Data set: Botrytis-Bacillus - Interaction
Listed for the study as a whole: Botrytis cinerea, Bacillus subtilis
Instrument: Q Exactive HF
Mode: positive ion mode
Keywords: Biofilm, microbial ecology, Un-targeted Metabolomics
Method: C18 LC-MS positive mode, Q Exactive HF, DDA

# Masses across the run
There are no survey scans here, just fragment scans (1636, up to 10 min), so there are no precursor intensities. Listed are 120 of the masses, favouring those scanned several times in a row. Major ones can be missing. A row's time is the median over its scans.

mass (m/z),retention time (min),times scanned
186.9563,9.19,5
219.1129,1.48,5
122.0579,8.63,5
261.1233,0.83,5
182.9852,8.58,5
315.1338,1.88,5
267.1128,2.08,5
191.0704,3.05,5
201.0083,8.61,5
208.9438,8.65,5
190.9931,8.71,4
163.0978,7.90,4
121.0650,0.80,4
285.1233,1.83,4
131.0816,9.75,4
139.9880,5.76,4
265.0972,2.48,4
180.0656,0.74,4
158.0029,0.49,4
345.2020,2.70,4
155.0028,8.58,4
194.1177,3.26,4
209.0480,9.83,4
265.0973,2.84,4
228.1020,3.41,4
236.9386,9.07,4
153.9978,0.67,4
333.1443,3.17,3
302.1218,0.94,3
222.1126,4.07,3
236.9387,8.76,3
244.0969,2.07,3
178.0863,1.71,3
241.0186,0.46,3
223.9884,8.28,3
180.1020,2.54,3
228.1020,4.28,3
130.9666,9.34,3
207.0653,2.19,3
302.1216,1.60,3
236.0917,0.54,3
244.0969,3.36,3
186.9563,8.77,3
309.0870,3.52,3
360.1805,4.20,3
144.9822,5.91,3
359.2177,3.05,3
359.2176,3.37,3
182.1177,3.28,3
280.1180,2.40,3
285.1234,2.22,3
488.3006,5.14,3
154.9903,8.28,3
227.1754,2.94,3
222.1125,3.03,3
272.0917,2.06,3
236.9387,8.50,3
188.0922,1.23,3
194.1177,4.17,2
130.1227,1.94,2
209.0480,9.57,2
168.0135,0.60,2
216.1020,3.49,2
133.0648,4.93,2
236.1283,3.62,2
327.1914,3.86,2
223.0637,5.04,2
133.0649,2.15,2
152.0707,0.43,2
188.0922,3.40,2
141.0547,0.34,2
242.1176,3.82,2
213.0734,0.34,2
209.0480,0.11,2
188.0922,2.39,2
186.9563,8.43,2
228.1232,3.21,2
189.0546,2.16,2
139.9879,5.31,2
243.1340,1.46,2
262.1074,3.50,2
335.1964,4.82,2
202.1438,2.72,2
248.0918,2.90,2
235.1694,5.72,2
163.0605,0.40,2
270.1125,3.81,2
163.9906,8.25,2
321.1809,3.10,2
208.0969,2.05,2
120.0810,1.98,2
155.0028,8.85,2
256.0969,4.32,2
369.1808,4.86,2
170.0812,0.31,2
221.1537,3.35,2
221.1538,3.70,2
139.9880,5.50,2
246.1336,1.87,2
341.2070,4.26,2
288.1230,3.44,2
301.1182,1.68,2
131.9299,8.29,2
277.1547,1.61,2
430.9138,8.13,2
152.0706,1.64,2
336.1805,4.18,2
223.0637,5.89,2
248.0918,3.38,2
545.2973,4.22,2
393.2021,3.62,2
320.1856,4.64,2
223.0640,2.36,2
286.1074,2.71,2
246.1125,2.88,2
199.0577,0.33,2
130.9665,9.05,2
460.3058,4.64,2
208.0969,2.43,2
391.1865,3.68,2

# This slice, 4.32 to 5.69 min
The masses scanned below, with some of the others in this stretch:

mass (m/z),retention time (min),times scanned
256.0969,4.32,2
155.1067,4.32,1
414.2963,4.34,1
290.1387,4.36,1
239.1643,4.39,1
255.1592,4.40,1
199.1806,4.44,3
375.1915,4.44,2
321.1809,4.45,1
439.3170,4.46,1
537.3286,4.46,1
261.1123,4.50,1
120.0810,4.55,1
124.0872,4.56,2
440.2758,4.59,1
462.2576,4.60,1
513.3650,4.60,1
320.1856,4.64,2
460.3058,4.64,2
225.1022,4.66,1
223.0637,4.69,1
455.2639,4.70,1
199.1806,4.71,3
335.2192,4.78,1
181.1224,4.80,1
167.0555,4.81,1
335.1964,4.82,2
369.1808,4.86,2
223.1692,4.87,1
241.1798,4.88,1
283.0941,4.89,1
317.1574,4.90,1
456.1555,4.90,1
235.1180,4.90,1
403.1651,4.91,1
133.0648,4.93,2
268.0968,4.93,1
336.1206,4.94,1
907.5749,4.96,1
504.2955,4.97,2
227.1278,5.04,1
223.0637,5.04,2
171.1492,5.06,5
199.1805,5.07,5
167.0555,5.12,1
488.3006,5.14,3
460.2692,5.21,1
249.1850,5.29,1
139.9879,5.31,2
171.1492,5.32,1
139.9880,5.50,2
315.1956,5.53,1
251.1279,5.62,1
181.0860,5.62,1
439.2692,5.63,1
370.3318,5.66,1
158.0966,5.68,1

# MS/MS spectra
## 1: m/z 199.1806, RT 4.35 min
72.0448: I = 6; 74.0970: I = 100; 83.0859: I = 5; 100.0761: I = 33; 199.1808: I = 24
C11H23N2O+; most likely C11H22N2O as [M+H]+. No structure assigned. (p = 0.96). Likely class: Organic carbonic acids and derivatives.
Ranked candidates for C11H22N2O [M+H]+:
- 3-cyclohexyl-1,1-diethylurea, CCN(CC)C(=O)NC1CCCCC1, p=0.20
- other, p=0.80
Annotated peaks:
- 72.0448 = C3H6NO+
- 74.0970 = C4H12N+
- 83.0859 = C6H11+
- 100.0761 = C5H10NO+ (C6H13N lost)
- 199.1808 = C11H23N2O+ (precursor)

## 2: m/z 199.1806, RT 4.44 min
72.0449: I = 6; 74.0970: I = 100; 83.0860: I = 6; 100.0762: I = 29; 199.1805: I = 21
C11H23N2O+; most likely C11H22N2O as [M+H]+. No structure assigned. (p = 0.96).
Ranked candidates for C11H22N2O [M+H]+:
- 3-cyclohexyl-1,1-diethylurea, CCN(CC)C(=O)NC1CCCCC1, p=0.20
- other, p=0.80
Annotated peaks:
- 72.0449 = C3H6NO+
- 74.0970 = C4H12N+
- 83.0860 = C6H11+
- 100.0762 = C5H10NO+ (C6H13N lost)
- 199.1805 = C11H23N2O+ (precursor)

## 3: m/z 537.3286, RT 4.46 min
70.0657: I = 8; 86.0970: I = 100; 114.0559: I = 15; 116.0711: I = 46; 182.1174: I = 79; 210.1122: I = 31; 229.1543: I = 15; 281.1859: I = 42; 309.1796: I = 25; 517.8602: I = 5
C27H45N4O7+; most likely C27H44N4O7 as [M+H]+. No structure assigned. (p = 0.96).
Annotated peaks:
- 70.0657 = C4H8N+
- 86.0970 = C5H12N+
- 114.0559 = C5H8NO2+
- 116.0711 = C5H10NO2+
- 182.1174 = C10H16NO2+
- 210.1122 = C11H16NO3+
- 229.1543 = C11H21N2O3+
- 281.1859 = C15H25N2O3+

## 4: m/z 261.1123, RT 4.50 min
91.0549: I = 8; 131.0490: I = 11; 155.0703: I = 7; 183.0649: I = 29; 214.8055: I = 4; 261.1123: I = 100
C15H17O4+; most likely C15H16O4 as [M+H]+. No structure assigned. (p = 0.71).
Annotated peaks:
- 91.0549 = C7H7+
- 131.0490 = C9H7O+
- 155.0703 = C8H11O3+
- 183.0649 = C9H11O4+ (C6H6 lost)
- 261.1123 = C15H17O4+ (precursor)

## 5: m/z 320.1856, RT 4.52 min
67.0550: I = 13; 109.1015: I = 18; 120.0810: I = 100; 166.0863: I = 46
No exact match. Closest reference: 3-hydroxynonanoyl phenylalanine, CCCCCCC(O)CC(=O)NC(Cc1ccccc1)C(=O)O ([M+H]+ 322.2013), shifted by -2.0157 (-H2). That gives C18H25NO4 ([M+H]+). Reads as two fewer hydrogens (one more ring or double bond). The link is tentative.
Annotated peaks:
- 67.0550 = C5H7+
- 109.1015 = C8H13+
- 120.0810 = C8H10N+
- 166.0863 = C9H12NO2+

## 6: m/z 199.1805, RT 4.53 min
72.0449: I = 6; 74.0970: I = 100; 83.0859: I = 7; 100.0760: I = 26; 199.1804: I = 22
C11H23N2O+; most likely C11H22N2O as [M+H]+. No structure assigned. (p = 0.96).
Ranked candidates for C11H22N2O [M+H]+:
- 3-cyclohexyl-1,1-diethylurea, CCN(CC)C(=O)NC1CCCCC1, p=0.20
- other, p=0.80
Annotated peaks:
- 72.0449 = C3H6NO+
- 74.0970 = C4H12N+
- 83.0859 = C6H11+
- 100.0760 = C5H10NO+ (C6H13N lost)
- 199.1804 = C11H23N2O+ (precursor)

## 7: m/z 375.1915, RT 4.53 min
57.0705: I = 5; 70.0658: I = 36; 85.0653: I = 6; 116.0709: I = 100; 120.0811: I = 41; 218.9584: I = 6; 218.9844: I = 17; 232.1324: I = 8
C20H27N2O5+; most likely C20H26N2O5 as [M+H]+. No structure assigned. (p = 0.98).
Ranked candidates for C20H26N2O5 [M+H]+:
- CC(C)CC(=O)C(=O)NC(Cc1ccccc1)C(=O)N1CCCC1C(=O)O (in silico), p=0.11
- CCC(C)C(=O)C(=O)NC(Cc1ccccc1)C(=O)N1CCCC1C(=O)O (in silico), p=0.08
- other, p=0.81
Annotated peaks:
- 57.0705 = C4H9+
- 70.0658 = C4H8N+
- 85.0653 = C5H9O+
- 116.0709 = C5H10NO2+
- 120.0811 = C8H10N+

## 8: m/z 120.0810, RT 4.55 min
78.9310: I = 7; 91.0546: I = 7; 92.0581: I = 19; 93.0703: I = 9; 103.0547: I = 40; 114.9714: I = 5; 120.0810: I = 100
Ion formula C8H10N+; adduct and structure open. May be an in-source fragment. (p = 1.00).
Annotated peaks:
- 91.0546 = C7H7+ (CH3N lost)
- 93.0703 = C7H9+ (HCN lost)
- 103.0547 = C8H7+ (NH3 lost)
- 120.0810 = C8H10N+ (precursor)

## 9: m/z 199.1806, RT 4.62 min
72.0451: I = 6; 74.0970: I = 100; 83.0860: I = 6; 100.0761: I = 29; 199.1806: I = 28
C11H23N2O+; most likely C11H22N2O as [M+H]+. No structure assigned. (p = 0.96).
Ranked candidates for C11H22N2O [M+H]+:
- 3-cyclohexyl-1,1-diethylurea, CCN(CC)C(=O)NC1CCCCC1, p=0.20
- other, p=0.80
Annotated peaks:
- 72.0451 = C3H6NO+
- 74.0970 = C4H12N+
- 83.0860 = C6H11+
- 100.0761 = C5H10NO+ (C6H13N lost)
- 199.1806 = C11H23N2O+ (precursor)

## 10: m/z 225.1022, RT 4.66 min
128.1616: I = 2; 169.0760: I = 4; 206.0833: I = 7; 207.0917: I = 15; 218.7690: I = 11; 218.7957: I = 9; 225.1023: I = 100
Tentative composition C14H13N2O+. (p = 0.86).
Annotated peaks:
- 169.0760 = C11H9N2+ (C3H4O lost)
- 206.0833 = C14H10N2+•
- 207.0917 = C14H11N2+ (H2O lost)
- 225.1023 = C14H13N2O+ (precursor)

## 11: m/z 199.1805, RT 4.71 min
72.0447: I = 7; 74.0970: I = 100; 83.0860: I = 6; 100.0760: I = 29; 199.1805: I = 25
C11H23N2O+; most likely C11H22N2O as [M+H]+. No structure assigned. (p = 0.96).
Ranked candidates for C11H22N2O [M+H]+:
- 3-cyclohexyl-1,1-diethylurea, CCN(CC)C(=O)NC1CCCCC1, p=0.20
- other, p=0.80
Annotated peaks:
- 72.0447 = C3H6NO+
- 74.0970 = C4H12N+
- 83.0860 = C6H11+
- 100.0760 = C5H10NO+ (C6H13N lost)
- 199.1805 = C11H23N2O+ (precursor)

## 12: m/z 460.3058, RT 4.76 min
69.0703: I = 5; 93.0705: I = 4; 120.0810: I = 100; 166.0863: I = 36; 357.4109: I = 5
C27H42NO5+; most likely C27H41NO5 as [M+H]+. No structure assigned. (p = 0.83). Likely class: Carboxylic acids and derivatives.
Annotated peaks:
- 69.0703 = C5H9+
- 93.0705 = C7H9+
- 120.0810 = C8H10N+
- 166.0863 = C9H12NO2+

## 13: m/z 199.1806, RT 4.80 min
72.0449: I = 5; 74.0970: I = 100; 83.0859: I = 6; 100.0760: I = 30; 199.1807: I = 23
C11H23N2O+; most likely C11H22N2O as [M+H]+. No structure assigned. (p = 0.96).
Ranked candidates for C11H22N2O [M+H]+:
- 3-cyclohexyl-1,1-diethylurea, CCN(CC)C(=O)NC1CCCCC1, p=0.20
- other, p=0.80
Annotated peaks:
- 72.0449 = C3H6NO+
- 74.0970 = C4H12N+
- 83.0859 = C6H11+
- 100.0760 = C5H10NO+ (C6H13N lost)
- 199.1807 = C11H23N2O+ (precursor)

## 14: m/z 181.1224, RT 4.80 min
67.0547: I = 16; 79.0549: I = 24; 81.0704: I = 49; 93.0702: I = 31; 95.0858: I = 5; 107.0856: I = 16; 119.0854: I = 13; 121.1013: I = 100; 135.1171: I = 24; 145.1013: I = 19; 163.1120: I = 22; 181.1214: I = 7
C11H17O2+; most likely C11H16O2 as [M+H]+. No structure assigned. (p = 0.89).
Annotated peaks:
- 67.0547 = C5H7+
- 79.0549 = C6H7+
- 81.0704 = C6H9+
- 93.0702 = C7H9+ (C4H8O2 lost)
- 95.0858 = C7H11+ (C4H6O2 lost)
- 107.0856 = C8H11+ (C3H6O2 lost)
- 119.0854 = C9H11+ (C2H6O2 lost)
- 121.1013 = C9H13+ (C2H4O2 lost)
- 135.1171 = C10H15+ (CH2O2 lost)
- 145.1013 = C11H13+ (2 H2O lost)
- 163.1120 = C11H15O+ (H2O lost)
- 181.1214 = C11H17O2+ (precursor)

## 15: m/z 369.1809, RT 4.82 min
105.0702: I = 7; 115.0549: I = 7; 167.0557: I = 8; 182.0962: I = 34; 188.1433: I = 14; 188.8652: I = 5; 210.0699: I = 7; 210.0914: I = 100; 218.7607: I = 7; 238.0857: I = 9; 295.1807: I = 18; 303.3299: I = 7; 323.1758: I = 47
C21H25N2O4+; most likely C21H24N2O4 as [M+H]+. No structure assigned. (p = 0.97).
Annotated peaks:
- 105.0702 = C8H9+
- 115.0549 = C9H7+
- 182.0962 = C13H12N+
- 188.1433 = C13H18N+
- 210.0914 = C14H12NO+
- 238.0857 = C15H12NO2+
- 295.1807 = C19H23N2O+ (C2H2O3 lost)
- 323.1758 = C20H23N2O2+ (CH2O2 lost)

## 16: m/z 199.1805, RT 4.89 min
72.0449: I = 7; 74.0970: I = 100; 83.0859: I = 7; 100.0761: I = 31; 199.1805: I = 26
C11H23N2O+; most likely C11H22N2O as [M+H]+. No structure assigned. (p = 0.96).
Ranked candidates for C11H22N2O [M+H]+:
- 3-cyclohexyl-1,1-diethylurea, CCN(CC)C(=O)NC1CCCCC1, p=0.20
- other, p=0.80
Annotated peaks:
- 72.0449 = C3H6NO+
- 74.0970 = C4H12N+
- 83.0859 = C6H11+
- 100.0761 = C5H10NO+ (C6H13N lost)
- 199.1805 = C11H23N2O+ (precursor)

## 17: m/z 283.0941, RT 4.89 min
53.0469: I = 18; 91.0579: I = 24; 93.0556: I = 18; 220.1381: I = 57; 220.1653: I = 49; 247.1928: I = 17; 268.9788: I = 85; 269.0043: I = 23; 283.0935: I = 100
Ion formula C15H16NaO4+; adduct and structure open. This ion alone may not settle the call. Much of the strong signal is not assigned to this ion.

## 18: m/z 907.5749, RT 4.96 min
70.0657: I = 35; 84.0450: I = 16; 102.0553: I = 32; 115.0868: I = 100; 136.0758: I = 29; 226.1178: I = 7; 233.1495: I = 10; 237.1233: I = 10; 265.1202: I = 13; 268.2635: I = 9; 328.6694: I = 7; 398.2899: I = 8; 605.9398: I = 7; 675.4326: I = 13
Small ions: 136.0758 C8H10NO+, 115.0868 C5H11N2O+, 102.0553 C4H8NO2+, 84.0450 C4H6NO+, 70.0657 C4H8N+. Formula: undetermined. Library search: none.

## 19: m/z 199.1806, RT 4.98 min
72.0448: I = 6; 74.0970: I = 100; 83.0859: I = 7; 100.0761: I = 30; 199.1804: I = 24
C11H23N2O+; most likely C11H22N2O as [M+H]+. No structure assigned. (p = 0.96). Likely class: Organic carbonic acids and derivatives.
Ranked candidates for C11H22N2O [M+H]+:
- 3-cyclohexyl-1,1-diethylurea, CCN(CC)C(=O)NC1CCCCC1, p=0.20
- other, p=0.80
Annotated peaks:
- 72.0448 = C3H6NO+
- 74.0970 = C4H12N+
- 83.0859 = C6H11+
- 100.0761 = C5H10NO+ (C6H13N lost)
- 199.1804 = C11H23N2O+ (precursor)

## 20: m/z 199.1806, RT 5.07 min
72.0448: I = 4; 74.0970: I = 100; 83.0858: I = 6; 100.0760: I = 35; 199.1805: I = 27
C11H23N2O+; most likely C11H22N2O as [M+H]+. No structure assigned. (p = 0.96).
Ranked candidates for C11H22N2O [M+H]+:
- 3-cyclohexyl-1,1-diethylurea, CCN(CC)C(=O)NC1CCCCC1, p=0.20
- other, p=0.80
Annotated peaks:
- 72.0448 = C3H6NO+
- 74.0970 = C4H12N+
- 83.0858 = C6H11+
- 100.0760 = C5H10NO+ (C6H13N lost)
- 199.1805 = C11H23N2O+ (precursor)

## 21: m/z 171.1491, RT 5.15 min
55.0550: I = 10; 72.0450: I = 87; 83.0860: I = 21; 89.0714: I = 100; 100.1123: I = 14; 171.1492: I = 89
C9H19N2O+; most likely C9H18N2O as [M+H]+. No structure assigned. (p = 0.90).
Ranked candidates for C9H18N2O [M+H]+:
- 3-Cyclohexyl-1,1-dimethylurea, CN(C)C(=O)NC1CCCCC1, p=0.28
- other, p=0.72
Annotated peaks:
- 55.0550 = C4H7+
- 72.0450 = C3H6NO+ (C6H13N lost)
- 83.0860 = C6H11+ (C3H8N2O lost)
- 89.0714 = C3H9N2O+ (C6H10 lost)
- 100.1123 = C6H14N+ (C3H5NO lost)
- 171.1492 = C9H19N2O+ (precursor)

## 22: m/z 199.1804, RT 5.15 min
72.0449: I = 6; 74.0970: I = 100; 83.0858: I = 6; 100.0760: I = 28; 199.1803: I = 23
C11H23N2O+; most likely C11H22N2O as [M+H]+. No structure assigned. (p = 0.96). Likely class: Organic carbonic acids and derivatives.
Ranked candidates for C11H22N2O [M+H]+:
- 3-cyclohexyl-1,1-diethylurea, CCN(CC)C(=O)NC1CCCCC1, p=0.20
- other, p=0.80
Annotated peaks:
- 72.0449 = C3H6NO+
- 74.0970 = C4H12N+
- 83.0858 = C6H11+
- 100.0760 = C5H10NO+ (C6H13N lost)
- 199.1803 = C11H23N2O+ (precursor)

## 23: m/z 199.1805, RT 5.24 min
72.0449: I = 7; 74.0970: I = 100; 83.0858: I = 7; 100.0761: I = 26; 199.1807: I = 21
C11H23N2O+; most likely C11H22N2O as [M+H]+. No structure assigned. (p = 0.96).
Ranked candidates for C11H22N2O [M+H]+:
- 3-cyclohexyl-1,1-diethylurea, CCN(CC)C(=O)NC1CCCCC1, p=0.20
- other, p=0.80
Annotated peaks:
- 72.0449 = C3H6NO+
- 74.0970 = C4H12N+
- 83.0858 = C6H11+
- 100.0761 = C5H10NO+ (C6H13N lost)
- 199.1807 = C11H23N2O+ (precursor)

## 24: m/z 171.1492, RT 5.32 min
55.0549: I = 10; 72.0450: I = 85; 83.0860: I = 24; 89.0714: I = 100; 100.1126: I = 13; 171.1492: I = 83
C9H19N2O+; most likely C9H18N2O as [M+H]+. No structure assigned. (p = 0.90).
Ranked candidates for C9H18N2O [M+H]+:
- 3-Cyclohexyl-1,1-dimethylurea, CN(C)C(=O)NC1CCCCC1, p=0.28
- other, p=0.72
Annotated peaks:
- 55.0549 = C4H7+
- 72.0450 = C3H6NO+ (C6H13N lost)
- 83.0860 = C6H11+ (C3H8N2O lost)
- 89.0714 = C3H9N2O+ (C6H10 lost)
- 100.1126 = C6H14N+ (C3H5NO lost)
- 171.1492 = C9H19N2O+ (precursor)

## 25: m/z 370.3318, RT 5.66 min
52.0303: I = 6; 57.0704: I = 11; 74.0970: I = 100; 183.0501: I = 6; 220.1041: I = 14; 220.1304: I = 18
Ion formula C22H44NO3+; adduct and structure open. (p = 1.00).
Annotated peaks:
- 57.0704 = C4H9+
- 74.0970 = C4H12N+

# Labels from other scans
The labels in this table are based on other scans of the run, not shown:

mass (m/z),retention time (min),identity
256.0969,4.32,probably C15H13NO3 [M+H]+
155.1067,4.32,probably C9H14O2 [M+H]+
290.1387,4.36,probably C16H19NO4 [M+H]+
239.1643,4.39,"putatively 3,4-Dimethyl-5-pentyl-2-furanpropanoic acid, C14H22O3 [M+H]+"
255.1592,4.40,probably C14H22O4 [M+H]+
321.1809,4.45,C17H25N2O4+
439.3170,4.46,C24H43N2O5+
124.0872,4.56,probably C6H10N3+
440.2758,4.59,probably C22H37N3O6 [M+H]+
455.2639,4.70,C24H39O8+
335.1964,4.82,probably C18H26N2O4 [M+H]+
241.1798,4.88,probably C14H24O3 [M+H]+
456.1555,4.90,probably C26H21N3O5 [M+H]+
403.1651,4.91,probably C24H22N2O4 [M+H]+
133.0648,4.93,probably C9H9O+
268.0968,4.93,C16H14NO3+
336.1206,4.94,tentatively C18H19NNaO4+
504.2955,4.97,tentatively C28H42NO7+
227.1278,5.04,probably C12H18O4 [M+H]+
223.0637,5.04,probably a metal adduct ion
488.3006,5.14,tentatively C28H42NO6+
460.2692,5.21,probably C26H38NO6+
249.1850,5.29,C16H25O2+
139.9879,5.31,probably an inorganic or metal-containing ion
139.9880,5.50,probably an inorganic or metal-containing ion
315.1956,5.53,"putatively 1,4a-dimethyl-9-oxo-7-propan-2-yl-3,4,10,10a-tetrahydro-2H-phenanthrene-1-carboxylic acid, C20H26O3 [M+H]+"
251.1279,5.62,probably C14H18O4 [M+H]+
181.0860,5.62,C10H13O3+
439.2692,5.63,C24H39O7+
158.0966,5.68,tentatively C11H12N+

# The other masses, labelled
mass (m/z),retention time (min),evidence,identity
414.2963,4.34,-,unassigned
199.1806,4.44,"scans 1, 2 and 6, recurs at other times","probably C11H22N2O [M+H]+ (perhaps background, or a peak's tail)"
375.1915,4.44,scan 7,probably C20H26N2O5 [M+H]+
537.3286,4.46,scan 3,probably C27H44N4O7 [M+H]+
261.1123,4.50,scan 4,probably C15H16O4 [M+H]+
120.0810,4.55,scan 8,C8H10N+
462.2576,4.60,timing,probably [M+Na]+ of the molecule that gives 440.2758 (C22H37N3O6)
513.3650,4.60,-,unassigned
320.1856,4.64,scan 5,probably C18H25NO4 [M+H]+
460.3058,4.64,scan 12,probably C27H41NO5 [M+H]+
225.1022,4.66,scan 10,tentatively C14H13N2O+
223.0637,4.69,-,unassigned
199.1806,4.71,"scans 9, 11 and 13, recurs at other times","probably C11H22N2O [M+H]+ (perhaps background, or a peak's tail)"
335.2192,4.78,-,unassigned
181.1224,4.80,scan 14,probably C11H16O2 [M+H]+
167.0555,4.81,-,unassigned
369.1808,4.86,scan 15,probably C21H24N2O4 [M+H]+
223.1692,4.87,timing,probably [M+H-H2O]+ of the molecule that gives 241.1798 (C14H24O3)
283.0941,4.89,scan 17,probably C15H16NaO4+ (the spectrum may be mixed)
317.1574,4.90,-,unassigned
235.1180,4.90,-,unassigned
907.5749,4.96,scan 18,unassigned
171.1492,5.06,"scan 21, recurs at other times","probably C9H18N2O [M+H]+ (perhaps background, or a peak's tail)"
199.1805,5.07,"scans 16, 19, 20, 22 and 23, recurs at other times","probably C11H22N2O [M+H]+ (perhaps background, or a peak's tail)"
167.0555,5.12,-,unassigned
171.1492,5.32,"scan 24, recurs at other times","probably C9H18N2O [M+H]+ (perhaps background, or a peak's tail)"
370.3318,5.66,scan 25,C22H44NO3+

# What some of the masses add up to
- At 4.59 min, 2 masses probably come from one molecule, C22H37N3O6: 440.2758 [M+H]+ and 462.2576 [M+Na]+.
- At 4.88 min, 2 masses probably come from one molecule, C14H24O3: 241.1798 [M+H]+ and 223.1692 [M+H-H2O]+.